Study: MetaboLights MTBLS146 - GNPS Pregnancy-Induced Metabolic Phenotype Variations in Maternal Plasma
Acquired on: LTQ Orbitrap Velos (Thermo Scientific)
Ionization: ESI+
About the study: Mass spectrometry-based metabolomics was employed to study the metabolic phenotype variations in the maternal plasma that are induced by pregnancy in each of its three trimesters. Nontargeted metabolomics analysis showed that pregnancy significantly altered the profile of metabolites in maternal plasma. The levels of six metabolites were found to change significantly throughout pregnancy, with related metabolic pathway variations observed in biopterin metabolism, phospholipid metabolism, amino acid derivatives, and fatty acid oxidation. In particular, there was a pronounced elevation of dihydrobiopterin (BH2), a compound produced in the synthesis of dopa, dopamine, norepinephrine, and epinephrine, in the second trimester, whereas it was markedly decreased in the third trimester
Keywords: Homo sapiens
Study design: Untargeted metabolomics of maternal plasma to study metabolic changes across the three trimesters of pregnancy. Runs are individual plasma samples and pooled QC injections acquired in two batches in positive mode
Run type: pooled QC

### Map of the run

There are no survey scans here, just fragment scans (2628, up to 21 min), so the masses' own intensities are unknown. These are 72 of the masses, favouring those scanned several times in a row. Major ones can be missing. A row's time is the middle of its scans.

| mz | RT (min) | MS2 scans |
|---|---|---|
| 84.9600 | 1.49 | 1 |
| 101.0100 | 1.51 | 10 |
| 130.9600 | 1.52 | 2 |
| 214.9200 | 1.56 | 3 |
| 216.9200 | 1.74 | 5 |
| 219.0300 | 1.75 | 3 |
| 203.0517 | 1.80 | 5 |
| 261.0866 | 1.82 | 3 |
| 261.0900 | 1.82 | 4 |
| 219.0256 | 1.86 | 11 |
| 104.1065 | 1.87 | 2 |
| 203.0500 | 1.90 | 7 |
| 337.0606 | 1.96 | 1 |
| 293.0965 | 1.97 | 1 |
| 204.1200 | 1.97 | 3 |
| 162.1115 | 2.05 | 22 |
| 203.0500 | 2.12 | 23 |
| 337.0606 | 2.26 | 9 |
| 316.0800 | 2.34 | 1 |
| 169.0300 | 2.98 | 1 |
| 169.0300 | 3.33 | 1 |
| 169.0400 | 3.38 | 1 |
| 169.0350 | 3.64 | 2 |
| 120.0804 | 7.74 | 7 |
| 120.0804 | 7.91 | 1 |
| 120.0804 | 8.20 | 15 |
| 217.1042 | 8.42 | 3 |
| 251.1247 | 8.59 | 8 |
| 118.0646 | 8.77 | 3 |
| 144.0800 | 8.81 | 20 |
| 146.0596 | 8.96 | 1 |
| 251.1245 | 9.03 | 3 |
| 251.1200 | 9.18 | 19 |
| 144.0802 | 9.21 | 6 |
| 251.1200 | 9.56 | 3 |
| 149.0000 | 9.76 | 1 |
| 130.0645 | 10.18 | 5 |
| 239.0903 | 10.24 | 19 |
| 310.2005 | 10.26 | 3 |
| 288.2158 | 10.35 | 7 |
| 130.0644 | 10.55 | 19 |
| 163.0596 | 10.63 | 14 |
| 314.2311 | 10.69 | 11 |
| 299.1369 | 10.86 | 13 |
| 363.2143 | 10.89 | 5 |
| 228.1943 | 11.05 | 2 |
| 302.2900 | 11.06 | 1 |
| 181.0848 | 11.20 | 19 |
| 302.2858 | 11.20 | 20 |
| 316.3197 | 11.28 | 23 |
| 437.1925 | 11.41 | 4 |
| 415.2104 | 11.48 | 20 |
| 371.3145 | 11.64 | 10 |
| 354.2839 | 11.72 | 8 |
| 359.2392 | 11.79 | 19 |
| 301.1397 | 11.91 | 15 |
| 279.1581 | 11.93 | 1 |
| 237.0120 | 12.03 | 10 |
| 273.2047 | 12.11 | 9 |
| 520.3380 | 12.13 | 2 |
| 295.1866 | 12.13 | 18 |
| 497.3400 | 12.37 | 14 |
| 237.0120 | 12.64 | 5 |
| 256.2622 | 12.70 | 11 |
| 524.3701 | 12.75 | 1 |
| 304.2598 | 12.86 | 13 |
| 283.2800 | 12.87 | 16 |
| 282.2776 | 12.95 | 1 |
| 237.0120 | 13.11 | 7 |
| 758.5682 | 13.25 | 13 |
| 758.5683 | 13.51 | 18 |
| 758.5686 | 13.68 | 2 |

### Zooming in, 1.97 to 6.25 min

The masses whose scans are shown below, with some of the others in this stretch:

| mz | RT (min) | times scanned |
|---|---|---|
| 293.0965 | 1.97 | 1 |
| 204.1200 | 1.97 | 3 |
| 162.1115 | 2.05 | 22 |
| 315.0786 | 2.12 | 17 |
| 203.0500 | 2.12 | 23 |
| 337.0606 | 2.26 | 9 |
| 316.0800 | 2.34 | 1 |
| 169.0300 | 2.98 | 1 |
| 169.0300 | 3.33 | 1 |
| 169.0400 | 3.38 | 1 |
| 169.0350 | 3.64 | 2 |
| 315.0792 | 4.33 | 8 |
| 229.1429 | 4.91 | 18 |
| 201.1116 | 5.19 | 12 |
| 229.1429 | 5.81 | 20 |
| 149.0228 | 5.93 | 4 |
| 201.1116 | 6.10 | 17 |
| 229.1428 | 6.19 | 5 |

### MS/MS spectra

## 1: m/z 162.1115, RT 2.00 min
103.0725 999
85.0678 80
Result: Best ion formula, uncertain: C7H16NO3+. A better scan would help confirm this. Much of the strong signal is not assigned to this ion.

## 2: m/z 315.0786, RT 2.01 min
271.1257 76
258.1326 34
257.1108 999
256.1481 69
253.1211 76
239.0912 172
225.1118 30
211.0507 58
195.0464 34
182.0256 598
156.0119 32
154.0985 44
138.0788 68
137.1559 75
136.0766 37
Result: Best ion formula, uncertain: C10H16N2NaO8+. A better scan would help confirm this. Much of the strong signal is not assigned to this ion.

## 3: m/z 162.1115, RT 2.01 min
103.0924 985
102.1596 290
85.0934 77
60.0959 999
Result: Best ion formula, uncertain: C7H16NO3+. A better scan would help confirm this. Much of the strong signal is not assigned to this ion.

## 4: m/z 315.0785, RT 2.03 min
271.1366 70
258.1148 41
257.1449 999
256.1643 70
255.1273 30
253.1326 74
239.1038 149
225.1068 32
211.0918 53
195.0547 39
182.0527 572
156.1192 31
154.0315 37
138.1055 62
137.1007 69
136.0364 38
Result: The ion is C10H16N2NaO8+. A better scan would help confirm this. Much of the strong signal is not assigned to this ion.

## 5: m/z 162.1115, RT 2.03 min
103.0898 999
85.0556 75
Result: Best ion formula, uncertain: C7H16NO3+. A better scan would help confirm this. Much of the strong signal is not assigned to this ion.

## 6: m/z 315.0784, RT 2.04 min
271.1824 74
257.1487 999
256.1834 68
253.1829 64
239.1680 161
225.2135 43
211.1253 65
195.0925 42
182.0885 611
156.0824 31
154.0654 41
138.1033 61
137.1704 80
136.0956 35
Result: Best ion formula, uncertain: C10H16N2NaO8+. A better scan would help confirm this. Much of the strong signal is not assigned to this ion.

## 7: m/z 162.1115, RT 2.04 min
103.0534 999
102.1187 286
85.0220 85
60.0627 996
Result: Best ion formula, uncertain: C7H16NO3+. A better scan would help confirm this. Much of the strong signal is not assigned to this ion.

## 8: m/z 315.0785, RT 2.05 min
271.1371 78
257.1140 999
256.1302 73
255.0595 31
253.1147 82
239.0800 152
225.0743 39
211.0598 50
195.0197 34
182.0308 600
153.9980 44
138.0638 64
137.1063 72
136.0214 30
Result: Best ion formula, uncertain: C10H16N2NaO8+. A better scan would help confirm this. Much of the strong signal is not assigned to this ion.

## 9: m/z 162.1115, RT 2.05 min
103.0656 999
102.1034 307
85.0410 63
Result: Best ion formula, uncertain: C7H16NO3+. A better scan would help confirm this. Much of the strong signal is not assigned to this ion.

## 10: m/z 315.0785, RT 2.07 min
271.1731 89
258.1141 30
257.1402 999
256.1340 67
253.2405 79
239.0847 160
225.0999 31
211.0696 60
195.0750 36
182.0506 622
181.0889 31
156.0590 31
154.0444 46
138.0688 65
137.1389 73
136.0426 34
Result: Best ion formula, uncertain: C10H16N2NaO8+. A better scan would help confirm this. Much of the strong signal is not assigned to this ion.

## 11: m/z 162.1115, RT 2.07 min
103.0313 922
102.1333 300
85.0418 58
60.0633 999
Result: Best ion formula, uncertain: C7H16NO3+. A better scan would help confirm this. Much of the strong signal is not assigned to this ion.

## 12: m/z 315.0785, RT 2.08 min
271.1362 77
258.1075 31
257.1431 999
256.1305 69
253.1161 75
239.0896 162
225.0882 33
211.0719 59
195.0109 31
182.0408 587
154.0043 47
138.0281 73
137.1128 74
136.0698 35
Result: Best ion formula, uncertain: C10H16N2NaO8+. A better scan would help confirm this. Much of the strong signal is not assigned to this ion.

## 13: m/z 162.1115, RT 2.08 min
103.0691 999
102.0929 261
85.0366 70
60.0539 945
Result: Best ion formula, uncertain: C7H16NO3+. A better scan would help confirm this. Much of the strong signal is not assigned to this ion.

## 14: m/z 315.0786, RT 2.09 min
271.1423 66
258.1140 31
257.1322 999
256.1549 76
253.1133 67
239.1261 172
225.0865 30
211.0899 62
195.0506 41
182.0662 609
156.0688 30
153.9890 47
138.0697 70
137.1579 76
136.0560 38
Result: Best ion formula, uncertain: C10H16N2NaO8+. A better scan would help confirm this. Much of the strong signal is not assigned to this ion.

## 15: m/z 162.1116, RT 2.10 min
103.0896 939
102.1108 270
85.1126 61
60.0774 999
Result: Best ion formula, uncertain: C7H16NO3+. A better scan would help confirm this. Much of the strong signal is not assigned to this ion.

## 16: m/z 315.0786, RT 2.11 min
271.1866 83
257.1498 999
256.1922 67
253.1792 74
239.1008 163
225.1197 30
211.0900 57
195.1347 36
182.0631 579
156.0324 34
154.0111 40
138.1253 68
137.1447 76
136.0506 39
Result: Best ion formula, uncertain: C10H16N2NaO8+. A better scan would help confirm this. Much of the strong signal is not assigned to this ion.

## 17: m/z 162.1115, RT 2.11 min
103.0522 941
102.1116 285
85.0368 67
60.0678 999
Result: Best ion formula, uncertain: C7H16NO3+. A better scan would help confirm this. Much of the strong signal is not assigned to this ion.

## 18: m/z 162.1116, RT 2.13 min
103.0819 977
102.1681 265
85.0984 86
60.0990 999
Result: Best ion formula, uncertain: C7H16NO3+. A better scan would help confirm this. Much of the strong signal is not assigned to this ion.

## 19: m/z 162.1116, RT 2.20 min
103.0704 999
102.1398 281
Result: Best ion formula, uncertain: C7H16NO3+. A better scan would help confirm this. Much of the strong signal is not assigned to this ion.

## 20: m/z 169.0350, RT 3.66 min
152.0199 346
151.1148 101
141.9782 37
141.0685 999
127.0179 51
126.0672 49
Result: Best ion formula, uncertain: C5H5N4O3+. A better scan would help confirm this. Much of the strong signal is not assigned to this ion.

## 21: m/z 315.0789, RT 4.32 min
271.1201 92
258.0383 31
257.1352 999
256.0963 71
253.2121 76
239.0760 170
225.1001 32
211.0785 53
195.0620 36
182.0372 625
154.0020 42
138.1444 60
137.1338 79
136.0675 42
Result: Best ion formula, uncertain: C10H16N2NaO8+. A better scan would help confirm this. Much of the strong signal is not assigned to this ion.

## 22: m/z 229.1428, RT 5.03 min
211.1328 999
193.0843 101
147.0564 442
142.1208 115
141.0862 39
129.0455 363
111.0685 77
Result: Best ion formula, uncertain: C12H21O4+. A better scan would help confirm this.

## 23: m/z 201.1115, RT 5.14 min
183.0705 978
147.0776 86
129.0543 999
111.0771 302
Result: Best ion formula, uncertain: C10H17O4+. A better scan would help confirm this. Much of the strong signal is not assigned to this ion.

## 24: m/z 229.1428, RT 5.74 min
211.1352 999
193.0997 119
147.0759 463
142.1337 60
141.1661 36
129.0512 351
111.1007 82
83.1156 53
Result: Best ion formula, uncertain: C12H21O4+.

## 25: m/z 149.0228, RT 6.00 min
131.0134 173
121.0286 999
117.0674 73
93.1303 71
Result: Best ion formula, uncertain: C8H5O3+. Estimated probability 0.65.
Annotated peaks:
- m/z 121.0286 C7H5O2+

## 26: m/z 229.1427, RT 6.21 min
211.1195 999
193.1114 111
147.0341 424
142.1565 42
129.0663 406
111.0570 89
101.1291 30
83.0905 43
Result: Best ion formula, uncertain: C12H21O4+. A better scan would help confirm this. Much of the strong signal is not assigned to this ion.

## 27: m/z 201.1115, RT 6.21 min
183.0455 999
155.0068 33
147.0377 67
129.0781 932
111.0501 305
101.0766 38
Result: Best ion formula, uncertain: C10H17O4+. A better scan would help confirm this. Much of the strong signal is not assigned to this ion.

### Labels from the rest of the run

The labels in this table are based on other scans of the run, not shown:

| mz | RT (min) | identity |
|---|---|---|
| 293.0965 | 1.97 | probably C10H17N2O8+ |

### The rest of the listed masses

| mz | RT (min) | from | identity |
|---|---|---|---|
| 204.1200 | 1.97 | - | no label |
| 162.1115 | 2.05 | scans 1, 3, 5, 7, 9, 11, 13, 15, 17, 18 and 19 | tentatively C7H16NO3+ (the spectrum may be mixed) |
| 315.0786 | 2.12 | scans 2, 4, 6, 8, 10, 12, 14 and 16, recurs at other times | tentatively C10H16N2NaO8+ (the spectrum may be mixed) (perhaps background, or a peak's tail) |
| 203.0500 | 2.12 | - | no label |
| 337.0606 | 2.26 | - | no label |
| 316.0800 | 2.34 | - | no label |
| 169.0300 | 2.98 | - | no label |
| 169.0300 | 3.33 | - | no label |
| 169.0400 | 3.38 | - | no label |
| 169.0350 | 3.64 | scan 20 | tentatively C5H5N4O3+ (the spectrum may be mixed) |
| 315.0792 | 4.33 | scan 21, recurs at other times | tentatively C10H16N2NaO8+ (the spectrum may be mixed) (perhaps background, or a peak's tail) |
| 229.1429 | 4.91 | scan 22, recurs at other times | tentatively C12H21O4+ (perhaps background, or a peak's tail) |
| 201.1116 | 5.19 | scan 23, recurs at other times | tentatively C10H17O4+ (the spectrum may be mixed) (perhaps background, or a peak's tail) |
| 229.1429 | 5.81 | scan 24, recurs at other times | tentatively C12H21O4+ (perhaps background, or a peak's tail) |
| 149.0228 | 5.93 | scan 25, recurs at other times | tentatively C8H5O3+ (perhaps background, or a peak's tail) |
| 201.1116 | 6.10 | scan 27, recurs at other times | tentatively C10H17O4+ (the spectrum may be mixed) (perhaps background, or a peak's tail) |
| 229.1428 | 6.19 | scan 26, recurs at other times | tentatively C12H21O4+ (the spectrum may be mixed) (perhaps background, or a peak's tail) |